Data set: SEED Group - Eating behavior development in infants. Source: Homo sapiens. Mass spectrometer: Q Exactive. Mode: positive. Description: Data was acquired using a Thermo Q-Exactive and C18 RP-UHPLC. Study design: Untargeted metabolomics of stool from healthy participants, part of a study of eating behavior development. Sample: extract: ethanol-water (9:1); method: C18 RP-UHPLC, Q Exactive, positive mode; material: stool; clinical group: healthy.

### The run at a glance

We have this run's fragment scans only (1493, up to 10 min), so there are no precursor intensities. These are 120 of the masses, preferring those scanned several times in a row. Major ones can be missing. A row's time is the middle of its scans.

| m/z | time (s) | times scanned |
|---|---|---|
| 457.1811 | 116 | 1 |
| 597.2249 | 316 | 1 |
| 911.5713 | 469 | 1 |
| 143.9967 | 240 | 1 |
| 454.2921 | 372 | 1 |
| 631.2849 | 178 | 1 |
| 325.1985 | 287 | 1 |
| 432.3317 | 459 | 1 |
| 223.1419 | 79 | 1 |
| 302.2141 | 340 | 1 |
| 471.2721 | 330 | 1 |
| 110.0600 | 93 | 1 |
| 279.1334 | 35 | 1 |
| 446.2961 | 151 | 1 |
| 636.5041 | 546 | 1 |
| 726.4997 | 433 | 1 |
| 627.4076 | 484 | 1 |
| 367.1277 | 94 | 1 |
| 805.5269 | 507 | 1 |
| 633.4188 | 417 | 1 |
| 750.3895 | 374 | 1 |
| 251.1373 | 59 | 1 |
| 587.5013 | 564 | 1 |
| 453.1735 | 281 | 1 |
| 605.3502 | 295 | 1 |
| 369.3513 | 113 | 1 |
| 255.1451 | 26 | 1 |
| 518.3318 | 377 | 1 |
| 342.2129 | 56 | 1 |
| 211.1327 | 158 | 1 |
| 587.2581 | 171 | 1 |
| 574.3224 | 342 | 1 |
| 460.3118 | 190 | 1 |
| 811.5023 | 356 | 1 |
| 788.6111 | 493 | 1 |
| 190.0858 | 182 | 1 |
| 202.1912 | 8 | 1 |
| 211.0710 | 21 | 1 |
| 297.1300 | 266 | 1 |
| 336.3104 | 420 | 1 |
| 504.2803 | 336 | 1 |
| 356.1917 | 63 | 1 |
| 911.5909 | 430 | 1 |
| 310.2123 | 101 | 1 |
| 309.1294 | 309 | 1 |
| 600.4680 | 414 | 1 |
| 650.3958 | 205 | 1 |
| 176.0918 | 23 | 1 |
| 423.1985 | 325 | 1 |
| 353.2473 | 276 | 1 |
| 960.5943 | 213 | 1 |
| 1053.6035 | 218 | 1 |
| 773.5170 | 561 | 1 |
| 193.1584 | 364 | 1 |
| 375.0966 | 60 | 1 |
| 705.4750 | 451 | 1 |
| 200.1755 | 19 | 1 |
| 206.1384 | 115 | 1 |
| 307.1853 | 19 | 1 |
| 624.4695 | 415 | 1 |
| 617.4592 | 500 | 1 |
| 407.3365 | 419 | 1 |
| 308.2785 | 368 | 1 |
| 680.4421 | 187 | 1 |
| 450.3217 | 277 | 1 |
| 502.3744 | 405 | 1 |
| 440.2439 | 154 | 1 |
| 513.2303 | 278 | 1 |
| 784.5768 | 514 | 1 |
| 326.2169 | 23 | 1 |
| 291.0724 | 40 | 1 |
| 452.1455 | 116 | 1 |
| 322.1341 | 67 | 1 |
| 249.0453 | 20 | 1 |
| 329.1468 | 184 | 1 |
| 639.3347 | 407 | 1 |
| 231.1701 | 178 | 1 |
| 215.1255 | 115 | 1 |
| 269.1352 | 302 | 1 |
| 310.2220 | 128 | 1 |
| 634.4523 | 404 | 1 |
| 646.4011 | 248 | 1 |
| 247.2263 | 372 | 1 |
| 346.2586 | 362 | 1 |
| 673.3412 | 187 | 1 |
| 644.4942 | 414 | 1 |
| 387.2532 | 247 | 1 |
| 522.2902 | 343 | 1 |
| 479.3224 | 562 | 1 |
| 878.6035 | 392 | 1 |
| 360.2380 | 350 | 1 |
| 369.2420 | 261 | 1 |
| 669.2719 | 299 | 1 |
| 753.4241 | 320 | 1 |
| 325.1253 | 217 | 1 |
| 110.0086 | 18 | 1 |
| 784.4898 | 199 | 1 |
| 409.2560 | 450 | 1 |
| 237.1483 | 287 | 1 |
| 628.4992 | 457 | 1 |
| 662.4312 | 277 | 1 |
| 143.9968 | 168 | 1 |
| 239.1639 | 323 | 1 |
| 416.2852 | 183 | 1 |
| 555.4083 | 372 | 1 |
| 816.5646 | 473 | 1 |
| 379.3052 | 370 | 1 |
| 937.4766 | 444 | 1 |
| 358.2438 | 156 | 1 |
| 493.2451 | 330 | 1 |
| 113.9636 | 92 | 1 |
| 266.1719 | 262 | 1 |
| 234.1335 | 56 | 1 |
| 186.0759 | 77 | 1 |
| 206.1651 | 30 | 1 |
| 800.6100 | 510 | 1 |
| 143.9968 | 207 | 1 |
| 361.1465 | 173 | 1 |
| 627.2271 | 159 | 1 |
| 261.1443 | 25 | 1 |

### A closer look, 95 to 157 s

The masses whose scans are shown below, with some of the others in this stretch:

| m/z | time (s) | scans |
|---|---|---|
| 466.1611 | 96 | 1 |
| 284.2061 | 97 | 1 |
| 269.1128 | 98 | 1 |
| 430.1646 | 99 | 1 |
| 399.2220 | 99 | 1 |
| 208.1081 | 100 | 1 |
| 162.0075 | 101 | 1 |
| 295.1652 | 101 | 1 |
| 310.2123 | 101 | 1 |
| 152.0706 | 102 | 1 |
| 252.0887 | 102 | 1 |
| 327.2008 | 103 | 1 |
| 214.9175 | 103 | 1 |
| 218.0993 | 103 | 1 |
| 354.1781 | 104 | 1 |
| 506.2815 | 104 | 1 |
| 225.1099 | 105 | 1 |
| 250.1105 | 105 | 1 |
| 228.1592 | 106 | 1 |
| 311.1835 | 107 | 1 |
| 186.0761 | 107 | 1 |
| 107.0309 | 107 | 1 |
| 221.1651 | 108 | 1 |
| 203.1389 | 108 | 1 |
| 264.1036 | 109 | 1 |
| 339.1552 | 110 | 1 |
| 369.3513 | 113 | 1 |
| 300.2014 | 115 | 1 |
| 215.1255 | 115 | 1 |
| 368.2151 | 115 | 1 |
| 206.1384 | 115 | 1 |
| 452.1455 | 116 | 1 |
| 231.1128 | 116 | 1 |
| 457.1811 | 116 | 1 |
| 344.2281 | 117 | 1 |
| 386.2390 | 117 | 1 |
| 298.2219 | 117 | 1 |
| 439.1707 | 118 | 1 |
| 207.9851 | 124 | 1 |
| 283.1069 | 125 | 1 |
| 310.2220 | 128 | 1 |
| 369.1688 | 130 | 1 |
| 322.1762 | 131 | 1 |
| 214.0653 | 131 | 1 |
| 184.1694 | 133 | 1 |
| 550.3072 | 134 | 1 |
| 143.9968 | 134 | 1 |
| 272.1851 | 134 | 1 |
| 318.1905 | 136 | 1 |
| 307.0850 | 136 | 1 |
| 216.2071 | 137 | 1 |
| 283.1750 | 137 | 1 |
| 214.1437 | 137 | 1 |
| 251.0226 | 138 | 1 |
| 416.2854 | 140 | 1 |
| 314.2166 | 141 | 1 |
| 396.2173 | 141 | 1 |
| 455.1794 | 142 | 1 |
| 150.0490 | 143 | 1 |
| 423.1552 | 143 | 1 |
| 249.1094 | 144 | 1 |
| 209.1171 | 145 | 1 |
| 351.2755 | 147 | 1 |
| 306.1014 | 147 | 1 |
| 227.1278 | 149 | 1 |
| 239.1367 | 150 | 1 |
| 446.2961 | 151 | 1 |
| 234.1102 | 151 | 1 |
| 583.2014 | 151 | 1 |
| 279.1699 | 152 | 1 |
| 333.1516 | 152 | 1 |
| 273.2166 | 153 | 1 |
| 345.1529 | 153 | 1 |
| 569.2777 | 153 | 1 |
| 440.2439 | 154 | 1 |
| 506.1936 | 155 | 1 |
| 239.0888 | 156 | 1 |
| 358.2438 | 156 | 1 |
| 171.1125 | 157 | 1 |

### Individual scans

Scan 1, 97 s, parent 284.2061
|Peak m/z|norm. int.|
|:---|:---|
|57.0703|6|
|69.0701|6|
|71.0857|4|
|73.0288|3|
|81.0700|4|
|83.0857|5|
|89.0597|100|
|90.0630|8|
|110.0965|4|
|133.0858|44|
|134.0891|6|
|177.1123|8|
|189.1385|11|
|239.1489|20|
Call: Tentatively 3,6,9,12,15-Pentaoxaheptadecan-1-ol, CCOCCOCCOCCOCCOCCO (C12H26O6, [M+NH4]+). Confidence 0.51.
Candidates for C12H26O6 [M+NH4]+, with the chance of each:
  3,6,9,12,15-Pentaoxaheptadecan-1-ol, CCOCCOCCOCCOCCOCCO 51%
  none of these 49%
Peak formulas, by exact mass:
  57.0703 C4H9+
  69.0701 C5H9+
  71.0857 C5H11+
  83.0857 C6H11+
  89.0597 C4H9O2+
  239.1489 C10H23O6+ (loss of C2H7N)

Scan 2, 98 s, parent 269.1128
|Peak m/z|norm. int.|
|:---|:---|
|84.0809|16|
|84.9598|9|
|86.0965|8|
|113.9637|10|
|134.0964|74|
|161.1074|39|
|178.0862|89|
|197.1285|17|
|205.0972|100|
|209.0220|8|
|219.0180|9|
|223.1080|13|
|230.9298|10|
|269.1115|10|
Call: Best ion formula, uncertain: C12H17N2O5+. Confidence 0.69.
Peak formulas, by exact mass:
  84.0809 C5H10N+
  86.0965 C5H12N+
  134.0964 C9H12N+
  161.1074 C10H13N2+
  178.0862 C10H12NO2+ (loss of C2H5NO3)
  197.1285 C10H17N2O2+ (loss of C2O3)
  205.0972 C11H13N2O2+ (loss of CH2O2 + H2O)
  223.1080 C11H15N2O3+ (loss of CH2O2)
  269.1115 precursor

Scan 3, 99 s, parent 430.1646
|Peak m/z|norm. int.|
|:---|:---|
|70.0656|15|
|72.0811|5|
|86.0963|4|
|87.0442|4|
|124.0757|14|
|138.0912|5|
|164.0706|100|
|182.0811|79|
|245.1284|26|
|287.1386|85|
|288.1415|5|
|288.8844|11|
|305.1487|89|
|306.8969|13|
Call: Low-mass fragments fit 124.0757 C7H10NO+, 72.0811 C4H10N+, 70.0656 C4H8N+. Candidate ion formulas, none certain: C18H28N3O7S+ 0.13. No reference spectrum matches.

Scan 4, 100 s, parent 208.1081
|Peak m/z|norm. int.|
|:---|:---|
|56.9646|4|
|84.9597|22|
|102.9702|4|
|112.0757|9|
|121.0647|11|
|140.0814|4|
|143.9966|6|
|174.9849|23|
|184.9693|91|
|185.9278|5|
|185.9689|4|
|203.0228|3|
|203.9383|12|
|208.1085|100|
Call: Low-mass fragments fit 121.0647 C8H9O+, 112.0757 C6H10NO+. No confident formula. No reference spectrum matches.

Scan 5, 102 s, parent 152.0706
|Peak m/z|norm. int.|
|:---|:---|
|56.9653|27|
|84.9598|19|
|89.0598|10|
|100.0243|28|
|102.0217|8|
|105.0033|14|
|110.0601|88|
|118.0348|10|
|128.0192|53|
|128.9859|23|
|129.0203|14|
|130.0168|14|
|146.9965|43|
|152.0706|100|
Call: Ion C8H10NO2+, likely [M+H]+ of C8H9NO2; structure open. Much of the strong signal is not assigned to this ion.

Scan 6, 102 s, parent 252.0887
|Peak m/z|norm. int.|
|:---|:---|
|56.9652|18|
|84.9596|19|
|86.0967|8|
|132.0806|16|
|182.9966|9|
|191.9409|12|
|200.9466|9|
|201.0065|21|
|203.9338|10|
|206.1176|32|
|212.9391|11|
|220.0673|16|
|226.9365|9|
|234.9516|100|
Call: Low-mass fragments fit 132.0806 C9H10N+, 86.0967 C5H12N+. No confident formula. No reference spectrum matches.

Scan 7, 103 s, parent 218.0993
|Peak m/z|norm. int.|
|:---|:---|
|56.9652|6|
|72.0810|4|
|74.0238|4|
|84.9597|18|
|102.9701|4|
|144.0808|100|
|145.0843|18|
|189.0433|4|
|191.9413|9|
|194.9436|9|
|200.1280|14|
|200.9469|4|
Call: Low-mass fragments fit 144.0808 C10H10N+. Candidate ion formulas, none certain: C13H16NS+ 0.11. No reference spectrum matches.

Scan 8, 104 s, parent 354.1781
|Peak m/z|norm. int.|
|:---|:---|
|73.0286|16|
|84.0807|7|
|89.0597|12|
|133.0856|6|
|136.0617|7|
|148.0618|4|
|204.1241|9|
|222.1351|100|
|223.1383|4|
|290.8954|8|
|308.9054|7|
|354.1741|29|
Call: Precursor loses C5H8O4 to 222.1351. Low-mass fragments fit 136.0617 C5H6N5+, 89.0597 C4H9O2+, 84.0807 C5H10N+, 73.0286 C3H5O2+. No confident formula. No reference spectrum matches. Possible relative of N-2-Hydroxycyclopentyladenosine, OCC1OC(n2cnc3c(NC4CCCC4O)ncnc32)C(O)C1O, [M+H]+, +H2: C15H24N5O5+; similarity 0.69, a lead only.

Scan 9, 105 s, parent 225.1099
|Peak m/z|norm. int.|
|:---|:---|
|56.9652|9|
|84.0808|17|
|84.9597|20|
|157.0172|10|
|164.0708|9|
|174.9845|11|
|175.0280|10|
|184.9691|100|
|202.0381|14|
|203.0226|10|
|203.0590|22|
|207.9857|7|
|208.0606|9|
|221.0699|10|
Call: Low-mass fragments fit 84.0808 C5H10N+. Possible markers: 84.0808 (lysine or pipecolate immonium). No confident formula. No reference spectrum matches.

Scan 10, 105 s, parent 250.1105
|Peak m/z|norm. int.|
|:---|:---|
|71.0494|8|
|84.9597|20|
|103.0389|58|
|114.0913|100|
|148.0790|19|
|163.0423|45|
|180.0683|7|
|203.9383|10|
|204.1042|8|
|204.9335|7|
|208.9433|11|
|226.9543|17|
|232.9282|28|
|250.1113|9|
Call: Ion C10H20NO4S+, likely [M+H]+ of C10H19NO4S; structure open. Confidence 0.84.
Peak formulas, by exact mass:
  71.0494 C4H7O+
  103.0389 C4H7O3+
  114.0913 C6H12NO+
  148.0790 C6H14NOS+
  163.0423 C6H11O3S+ (loss of C4H9NO)
  180.0683 C6H14NO3S+ (loss of C4H6O)
  250.1113 precursor

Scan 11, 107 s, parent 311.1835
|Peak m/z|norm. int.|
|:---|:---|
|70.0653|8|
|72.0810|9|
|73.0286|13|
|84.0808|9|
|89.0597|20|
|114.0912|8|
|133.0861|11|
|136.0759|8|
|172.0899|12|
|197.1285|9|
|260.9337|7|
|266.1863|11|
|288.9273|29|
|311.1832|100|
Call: Low-mass fragments fit 136.0759 C8H10NO+, 114.0912 C6H12NO+, 89.0597 C4H9O2+, 84.0808 C5H10N+, 73.0286 C3H5O2+, 72.0810 C4H10N+, 70.0653 C4H8N+. Possible markers: 136.0759 (tyrosine immonium), 89.0597 (polyethylene glycol unit), 84.0808 (lysine or pipecolate immonium). No confident formula. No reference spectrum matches.

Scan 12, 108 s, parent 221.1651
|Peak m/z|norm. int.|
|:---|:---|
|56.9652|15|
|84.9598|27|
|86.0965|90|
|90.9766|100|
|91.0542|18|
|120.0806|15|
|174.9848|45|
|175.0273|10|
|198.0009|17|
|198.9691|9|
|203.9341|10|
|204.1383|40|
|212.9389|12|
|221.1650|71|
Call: Ion C13H21N2O+, likely [M+H]+ of C13H20N2O; structure open.

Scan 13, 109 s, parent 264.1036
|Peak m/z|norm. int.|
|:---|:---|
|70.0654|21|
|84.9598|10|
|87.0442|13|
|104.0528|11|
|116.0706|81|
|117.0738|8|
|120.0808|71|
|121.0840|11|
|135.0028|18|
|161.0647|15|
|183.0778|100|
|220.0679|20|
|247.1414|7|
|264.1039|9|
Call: Low-mass fragments fit 120.0808 C8H10N+, 87.0442 C4H7O2+, 70.0654 C4H8N+. Possible markers: 120.0808 (phenylalanine immonium), 70.0654 (proline immonium). No confident formula. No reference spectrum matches.

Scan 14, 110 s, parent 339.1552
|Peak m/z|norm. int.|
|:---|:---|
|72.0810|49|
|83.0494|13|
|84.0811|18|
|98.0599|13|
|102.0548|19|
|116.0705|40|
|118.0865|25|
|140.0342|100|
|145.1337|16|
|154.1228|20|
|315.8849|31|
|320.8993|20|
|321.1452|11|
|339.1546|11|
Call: Ion C16H23N2O6+, likely [M+H]+ of C16H22N2O6; structure open. Confidence 0.82.
Candidates for C16H22N2O6 [M+H]+, with the chance of each:
  CC(C)C(NC(=O)OC(C)(C)C)C(=O)Oc1ccc([N+](=O)[O-])cc1 32%
  CC(C)C(NC(=O)Oc1ccc([N+](=O)[O-])cc1)C(=O)OC(C)(C)C 4%
  CCC(CCC(C)C(=O)O)CNC(=O)Oc1ccc([N+](=O)[O-])cc1 3%
  none of these 61%
Peak formulas, by exact mass:
  72.0810 C4H10N+
  83.0494 C5H7O+
  84.0811 C5H10N+
  98.0599 C5H8NO+
  102.0548 C4H8NO2+
  116.0705 C5H10NO2+
  118.0865 C5H12NO2+
  140.0342 C6H6NO3+
  145.1337 C7H17N2O+
  154.1228 C9H16NO+
  321.1452 C16H21N2O5+ (loss of H2O)
  339.1546 precursor

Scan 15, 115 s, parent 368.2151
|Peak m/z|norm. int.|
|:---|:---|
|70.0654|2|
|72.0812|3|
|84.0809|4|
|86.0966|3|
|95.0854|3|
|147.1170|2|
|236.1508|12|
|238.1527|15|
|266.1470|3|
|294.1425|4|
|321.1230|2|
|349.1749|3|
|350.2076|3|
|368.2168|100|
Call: Best ion formula, uncertain: C16H31N3NaO5+. Confidence 0.80.
Candidates for C16H31N3O5 [M+Na]+, with the chance of each:
  CCCCCNC(=O)CNC(=O)CCNC(=O)C(O)C(C)(C)CO 21%
  CC(C)(CO)C(O)C(=O)NCCC(=O)NCCCN1CCOCC1 6%
  CNC(=O)C(NC(=O)C(CC(C)C)C(OC)C(=O)NO)C(C)(C)C 3%
  none of these 70%
Peak formulas, by exact mass:
  70.0654 C4H8N+
  72.0812 C4H10N+
  84.0809 C5H10N+
  86.0966 C5H12N+
  95.0854 C7H11+
  147.1170 C11H15+
  238.1527 C10H21N3NaO2+
  266.1470 C11H21N3NaO3+
  294.1425 C12H21N3NaO4+ (loss of C4H10O)
  368.2168 precursor

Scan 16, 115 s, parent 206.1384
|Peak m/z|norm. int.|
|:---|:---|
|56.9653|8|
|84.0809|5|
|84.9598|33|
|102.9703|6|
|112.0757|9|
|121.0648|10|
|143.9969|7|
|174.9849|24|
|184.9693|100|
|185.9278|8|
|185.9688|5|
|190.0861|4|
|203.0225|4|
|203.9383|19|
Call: The ion is C9H20NO4+. This scan alone may not settle the call. Much of the strong signal is not assigned to this ion.

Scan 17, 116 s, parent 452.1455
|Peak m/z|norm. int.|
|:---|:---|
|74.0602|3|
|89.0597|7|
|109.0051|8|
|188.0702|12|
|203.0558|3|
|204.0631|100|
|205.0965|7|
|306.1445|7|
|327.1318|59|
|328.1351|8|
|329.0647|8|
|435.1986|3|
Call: Low-mass fragments fit 89.0597 C4H9O2+. Candidate ion formulas, none certain: C18H27N3NaO7S+ 0.32. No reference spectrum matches.

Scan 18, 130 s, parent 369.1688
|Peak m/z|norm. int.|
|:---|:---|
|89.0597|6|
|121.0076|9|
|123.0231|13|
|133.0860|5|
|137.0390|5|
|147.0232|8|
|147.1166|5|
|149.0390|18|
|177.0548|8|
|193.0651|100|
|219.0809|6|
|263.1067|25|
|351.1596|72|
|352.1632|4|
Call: Precursor loses H2O to 351.1596. Candidate ion formulas, none certain: C22H25O5+ 0.84; C14H29N2O7S+ 0.15. Assuming C22H25O5+: assigned product ions: 351.1596 C22H23O4+, 263.1067 C18H15O2+, 219.0809 C16H11O+, 193.0651 C14H9O+, 177.0548 C10H9O3+, 147.1166 C11H15+. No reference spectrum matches.

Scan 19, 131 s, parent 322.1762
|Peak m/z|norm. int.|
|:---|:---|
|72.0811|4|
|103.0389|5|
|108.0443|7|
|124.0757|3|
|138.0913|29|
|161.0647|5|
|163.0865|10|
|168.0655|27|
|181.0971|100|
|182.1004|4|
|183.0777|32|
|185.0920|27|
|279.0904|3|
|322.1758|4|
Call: Best ion formula, uncertain: C16H24N3O4+. This scan alone may not settle the call. Confidence 0.77.
Candidates for C16H23N3O4 [M+H]+, with the chance of each:
  O=CC1CCCN1C(=O)C1CCCN1C(=O)C1CCCN1C=O (in silico) 10%
  none of these 90%
Peak formulas, by exact mass:
  72.0811 C4H10N+
  103.0389 C4H7O3+
  108.0443 C6H6NO+
  138.0913 C8H12NO+
  163.0865 C9H11N2O+
  168.0655 C8H10NO3+
  181.0971 C9H13N2O2+
  185.0920 C8H13N2O3+
  322.1758 precursor

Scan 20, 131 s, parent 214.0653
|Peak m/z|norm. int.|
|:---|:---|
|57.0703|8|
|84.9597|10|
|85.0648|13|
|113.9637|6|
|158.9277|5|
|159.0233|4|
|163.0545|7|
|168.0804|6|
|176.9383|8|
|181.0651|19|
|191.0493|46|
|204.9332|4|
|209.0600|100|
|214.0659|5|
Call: Probably not a sample metabolite as such: calcium adduct ion, CaC10H12N3+. Confidence 0.71.

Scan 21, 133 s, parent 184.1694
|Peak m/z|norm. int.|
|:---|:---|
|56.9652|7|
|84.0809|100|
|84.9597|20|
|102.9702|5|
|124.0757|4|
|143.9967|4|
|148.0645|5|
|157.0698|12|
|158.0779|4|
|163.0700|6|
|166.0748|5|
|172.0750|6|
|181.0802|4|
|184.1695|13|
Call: Ion C11H22NO+, likely [M+H]+ of C11H21NO; structure open. Confidence 0.80.
Peak formulas, by exact mass:
  84.0809 C5H10N+
  184.1695 precursor

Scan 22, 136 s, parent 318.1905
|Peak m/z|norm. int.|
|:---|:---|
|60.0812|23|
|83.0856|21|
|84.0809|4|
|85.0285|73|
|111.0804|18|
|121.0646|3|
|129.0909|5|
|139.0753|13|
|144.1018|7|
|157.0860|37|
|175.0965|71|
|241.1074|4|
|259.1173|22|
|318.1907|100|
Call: Tentatively the lipid CAR 8:1;O2 (C15H27NO6, [M+H]+). Confidence 0.68.
Peak formulas, by exact mass:
  60.0812 C3H10N+
  83.0856 C6H11+
  84.0809 C5H10N+
  85.0285 C4H5O2+
  111.0804 C7H11O+
  129.0909 C7H13O2+
  139.0753 C8H11O2+
  144.1018 C7H14NO2+
  157.0860 C8H13O3+
  175.0965 C8H15O4+
  241.1074 C12H17O5+
  259.1173 C12H19O6+ (loss of C3H9N)
  318.1907 precursor

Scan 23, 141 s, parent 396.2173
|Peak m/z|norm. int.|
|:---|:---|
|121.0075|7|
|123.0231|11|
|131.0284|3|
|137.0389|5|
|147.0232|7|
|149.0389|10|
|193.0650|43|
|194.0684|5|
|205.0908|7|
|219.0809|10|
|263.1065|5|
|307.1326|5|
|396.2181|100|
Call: Candidate ion formulas, none certain: C24H30NO4+ 0.81. The first would be C24H29NO4 as [M+H]+. Assuming C24H30NO4+: peaks explained: 307.1326 C20H19O3+, 263.1065 C18H15O2+, 219.0809 C16H11O+, 193.0650 C14H9O+. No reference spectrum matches.

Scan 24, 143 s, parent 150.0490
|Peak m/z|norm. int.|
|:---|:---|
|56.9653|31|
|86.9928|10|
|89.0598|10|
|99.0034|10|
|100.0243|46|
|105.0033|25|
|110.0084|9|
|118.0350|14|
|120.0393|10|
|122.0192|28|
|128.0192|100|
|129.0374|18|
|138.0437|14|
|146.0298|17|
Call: Precursor loses CH2O to 120.0393. No confident formula. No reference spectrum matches.

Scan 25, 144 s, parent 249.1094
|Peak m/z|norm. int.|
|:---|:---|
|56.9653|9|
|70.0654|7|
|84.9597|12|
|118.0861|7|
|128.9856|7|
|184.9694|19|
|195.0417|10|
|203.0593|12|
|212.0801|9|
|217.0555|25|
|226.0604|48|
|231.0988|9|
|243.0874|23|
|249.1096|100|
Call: Precursor loses H2O to 231.0988. Low-mass fragments fit 118.0861 C5H12NO2+, 70.0654 C4H8N+. Possible markers: 70.0654 (proline immonium). No confident formula. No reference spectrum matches.

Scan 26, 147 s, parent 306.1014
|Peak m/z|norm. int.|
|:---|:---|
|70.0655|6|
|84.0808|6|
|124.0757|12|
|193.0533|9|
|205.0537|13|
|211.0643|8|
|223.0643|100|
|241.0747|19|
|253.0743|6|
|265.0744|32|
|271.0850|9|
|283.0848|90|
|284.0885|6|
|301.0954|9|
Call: Low-mass fragments fit 124.0757 C7H10NO+, 84.0808 C5H10N+, 70.0655 C4H8N+. No confident formula. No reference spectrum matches.

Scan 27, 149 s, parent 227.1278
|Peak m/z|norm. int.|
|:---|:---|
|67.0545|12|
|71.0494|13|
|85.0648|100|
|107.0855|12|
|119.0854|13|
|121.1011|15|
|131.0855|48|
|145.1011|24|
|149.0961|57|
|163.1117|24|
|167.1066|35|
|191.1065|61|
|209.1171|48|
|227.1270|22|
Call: Formula C12H18O4, ion [M+H]+. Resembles 12-hydroxyjasmonic acid (O=C(O)CC1CCC(=O)C1CC=CCCO) but not peak for peak; possibly an isomer.
Peak formulas, by exact mass:
  67.0545 C5H7+
  71.0494 C4H7O+
  85.0648 C5H9O+
  119.0854 C9H11+
  131.0855 C10H11+
  145.1011 C11H13+
  149.0961 C10H13O+ (loss of C2H6O3)
  163.1117 C11H15O+ (loss of CH2O2 + H2O)
  167.1066 C10H15O2+ (loss of C2H4O2)
  191.1065 C12H15O2+ (loss of 2 H2O)
  209.1171 C12H17O3+ (loss of H2O)
  227.1270 precursor

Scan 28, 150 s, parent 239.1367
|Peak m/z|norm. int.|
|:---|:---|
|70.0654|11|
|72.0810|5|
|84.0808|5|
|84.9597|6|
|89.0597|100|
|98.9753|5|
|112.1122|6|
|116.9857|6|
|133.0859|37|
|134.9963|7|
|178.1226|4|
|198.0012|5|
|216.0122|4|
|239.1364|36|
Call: Best ion formula, uncertain: C10H20N2NaO3+. Another ion of the same compound would help confirm this. Confidence 0.60.
Peak formulas, by exact mass:
  70.0654 C4H8N+
  72.0810 C4H10N+
  84.0808 C5H10N+
  89.0597 C4H9O2+
  112.1122 C7H14N+
  239.1364 precursor

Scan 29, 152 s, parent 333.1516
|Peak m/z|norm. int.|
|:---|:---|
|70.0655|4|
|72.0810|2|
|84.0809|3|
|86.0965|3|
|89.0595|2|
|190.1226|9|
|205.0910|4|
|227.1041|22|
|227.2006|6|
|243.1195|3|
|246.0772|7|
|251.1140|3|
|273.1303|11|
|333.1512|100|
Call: Precursor loses C2H4O2 to 273.1303. Low-mass fragments fit 89.0595 C4H9O2+, 86.0965 C5H12N+, 84.0809 C5H10N+, 72.0810 C4H10N+, 70.0655 C4H8N+. Possible markers: 70.0655 (proline immonium). No confident formula. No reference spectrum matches.

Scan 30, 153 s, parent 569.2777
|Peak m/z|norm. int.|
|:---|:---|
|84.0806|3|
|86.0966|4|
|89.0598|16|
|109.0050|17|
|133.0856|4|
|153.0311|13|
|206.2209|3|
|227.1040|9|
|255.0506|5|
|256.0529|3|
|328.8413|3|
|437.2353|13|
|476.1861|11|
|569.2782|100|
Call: Precursor loses C5H8O4 to 437.2353. Low-mass fragments fit 89.0598 C4H9O2+, 86.0966 C5H12N+, 84.0806 C5H10N+. Possible markers: 89.0598 (polyethylene glycol unit), 86.0966 (leucine or isoleucine immonium), 84.0806 (lysine or pipecolate immonium). No confident formula. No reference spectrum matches.

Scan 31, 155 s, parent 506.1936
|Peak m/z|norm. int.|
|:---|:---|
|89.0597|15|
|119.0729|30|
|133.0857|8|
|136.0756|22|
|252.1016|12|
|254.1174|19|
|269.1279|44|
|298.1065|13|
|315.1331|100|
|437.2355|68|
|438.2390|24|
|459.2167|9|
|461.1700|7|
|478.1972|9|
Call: Best ion formula, uncertain: C27H28N3O7+. This scan alone may not settle the call. Confidence 0.63.
Peak formulas, by exact mass:
  119.0729 C8H9N+•
  136.0756 C8H10NO+
  252.1016 C16H14NO2+
  254.1174 C16H16NO2+
  269.1279 C16H17N2O2+
  298.1065 C17H16NO4+
  315.1331 C17H19N2O4+
  461.1700 C26H25N2O6+ (loss of CH3NO)
  478.1972 C26H28N3O6+ (loss of CO)

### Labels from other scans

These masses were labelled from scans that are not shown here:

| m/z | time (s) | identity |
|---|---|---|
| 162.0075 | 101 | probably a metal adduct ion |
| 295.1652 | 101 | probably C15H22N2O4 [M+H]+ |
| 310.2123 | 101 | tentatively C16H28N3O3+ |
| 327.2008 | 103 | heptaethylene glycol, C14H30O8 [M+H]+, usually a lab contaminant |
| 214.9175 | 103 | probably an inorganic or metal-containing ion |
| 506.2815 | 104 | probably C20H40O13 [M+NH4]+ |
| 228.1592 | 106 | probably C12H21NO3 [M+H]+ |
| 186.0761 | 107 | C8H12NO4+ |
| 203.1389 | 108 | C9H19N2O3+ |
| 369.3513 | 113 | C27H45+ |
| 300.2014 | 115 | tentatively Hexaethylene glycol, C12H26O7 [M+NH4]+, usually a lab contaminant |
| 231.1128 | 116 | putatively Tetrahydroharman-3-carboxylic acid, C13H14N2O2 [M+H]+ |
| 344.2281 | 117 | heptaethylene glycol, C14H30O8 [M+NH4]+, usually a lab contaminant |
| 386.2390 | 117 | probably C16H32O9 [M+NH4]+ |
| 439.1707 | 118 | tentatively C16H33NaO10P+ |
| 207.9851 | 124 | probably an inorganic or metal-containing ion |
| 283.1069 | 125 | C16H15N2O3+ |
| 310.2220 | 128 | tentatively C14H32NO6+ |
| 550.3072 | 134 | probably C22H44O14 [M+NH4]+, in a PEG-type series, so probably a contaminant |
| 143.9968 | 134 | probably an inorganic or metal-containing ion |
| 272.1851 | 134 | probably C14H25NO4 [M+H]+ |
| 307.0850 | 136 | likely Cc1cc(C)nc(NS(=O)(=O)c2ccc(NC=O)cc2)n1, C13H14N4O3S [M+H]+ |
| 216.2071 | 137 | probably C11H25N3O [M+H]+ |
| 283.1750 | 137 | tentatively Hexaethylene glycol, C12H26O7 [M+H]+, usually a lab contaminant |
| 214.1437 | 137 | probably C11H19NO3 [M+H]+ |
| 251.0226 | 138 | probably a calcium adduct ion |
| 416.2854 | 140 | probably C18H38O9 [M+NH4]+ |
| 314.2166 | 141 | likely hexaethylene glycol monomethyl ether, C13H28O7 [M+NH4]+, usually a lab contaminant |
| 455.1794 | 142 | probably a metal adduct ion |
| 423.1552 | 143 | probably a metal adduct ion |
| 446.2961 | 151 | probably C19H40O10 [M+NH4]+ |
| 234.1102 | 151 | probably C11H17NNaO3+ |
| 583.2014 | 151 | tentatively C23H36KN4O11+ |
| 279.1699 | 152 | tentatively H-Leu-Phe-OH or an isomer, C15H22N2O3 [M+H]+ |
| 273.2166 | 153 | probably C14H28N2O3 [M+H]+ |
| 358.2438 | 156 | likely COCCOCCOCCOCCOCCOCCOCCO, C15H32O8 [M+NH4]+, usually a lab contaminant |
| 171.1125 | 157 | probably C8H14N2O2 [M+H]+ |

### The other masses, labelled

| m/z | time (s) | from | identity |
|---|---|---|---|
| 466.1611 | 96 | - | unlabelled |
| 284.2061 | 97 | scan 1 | tentatively 3,6,9,12,15-Pentaoxaheptadecan-1-ol, C12H26O6 [M+NH4]+, usually a lab contaminant |
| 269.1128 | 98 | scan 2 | tentatively C12H17N2O5+ |
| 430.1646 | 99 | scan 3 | unlabelled |
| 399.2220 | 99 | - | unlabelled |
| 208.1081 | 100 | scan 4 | unlabelled |
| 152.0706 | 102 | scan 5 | probably C8H9NO2 [M+H]+ (the spectrum may be mixed) |
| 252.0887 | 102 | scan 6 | unlabelled |
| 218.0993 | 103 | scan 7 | unlabelled |
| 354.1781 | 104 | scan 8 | unlabelled |
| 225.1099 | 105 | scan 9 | unlabelled |
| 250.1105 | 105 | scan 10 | probably C10H19NO4S [M+H]+ |
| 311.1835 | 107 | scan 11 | unlabelled |
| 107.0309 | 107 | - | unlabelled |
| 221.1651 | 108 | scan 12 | probably C13H20N2O [M+H]+ |
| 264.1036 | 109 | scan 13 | unlabelled |
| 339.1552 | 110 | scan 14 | probably C16H22N2O6 [M+H]+ |
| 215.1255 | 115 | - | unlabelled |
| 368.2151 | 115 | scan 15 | tentatively C16H31N3NaO5+ |
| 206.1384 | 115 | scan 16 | probably C9H20NO4+ (the spectrum may be mixed) |
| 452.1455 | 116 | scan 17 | unlabelled |
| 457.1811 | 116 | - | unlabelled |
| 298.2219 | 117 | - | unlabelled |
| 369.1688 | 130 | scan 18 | unlabelled |
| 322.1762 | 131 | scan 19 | tentatively C16H24N3O4+ |
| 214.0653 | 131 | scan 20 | probably a calcium adduct ion |
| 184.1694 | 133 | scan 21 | probably C11H21NO [M+H]+ |
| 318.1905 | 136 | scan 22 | tentatively CAR 8:1;O2, C15H27NO6 [M+H]+ |
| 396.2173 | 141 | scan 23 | unlabelled |
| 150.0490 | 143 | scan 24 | unlabelled |
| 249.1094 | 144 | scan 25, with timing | probably [M+Na]+ of the molecule that gives 227.1278 (tentatively 12-hydroxyjasmonic acid or an isomer) |
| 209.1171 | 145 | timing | probably [M+H-H2O]+ of the molecule that gives 227.1278 (tentatively 12-hydroxyjasmonic acid or an isomer) |
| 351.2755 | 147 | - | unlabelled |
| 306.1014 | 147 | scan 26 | unlabelled |
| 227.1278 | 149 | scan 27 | tentatively 12-hydroxyjasmonic acid or an isomer, C12H18O4 [M+H]+ |
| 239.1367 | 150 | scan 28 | tentatively C10H20N2NaO3+ |
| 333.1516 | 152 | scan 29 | unlabelled |
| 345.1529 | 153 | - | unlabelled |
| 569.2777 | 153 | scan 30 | unlabelled |
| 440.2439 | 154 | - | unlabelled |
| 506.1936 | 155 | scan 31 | tentatively C27H28N3O7+ |
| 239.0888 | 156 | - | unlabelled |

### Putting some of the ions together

- At 149 s, 3 masses probably come from one molecule, tentatively 12-hydroxyjasmonic acid or an isomer (C12H18O4): 227.1278 [M+H]+, 249.1094 [M+Na]+ and 209.1171 [M+H-H2O]+.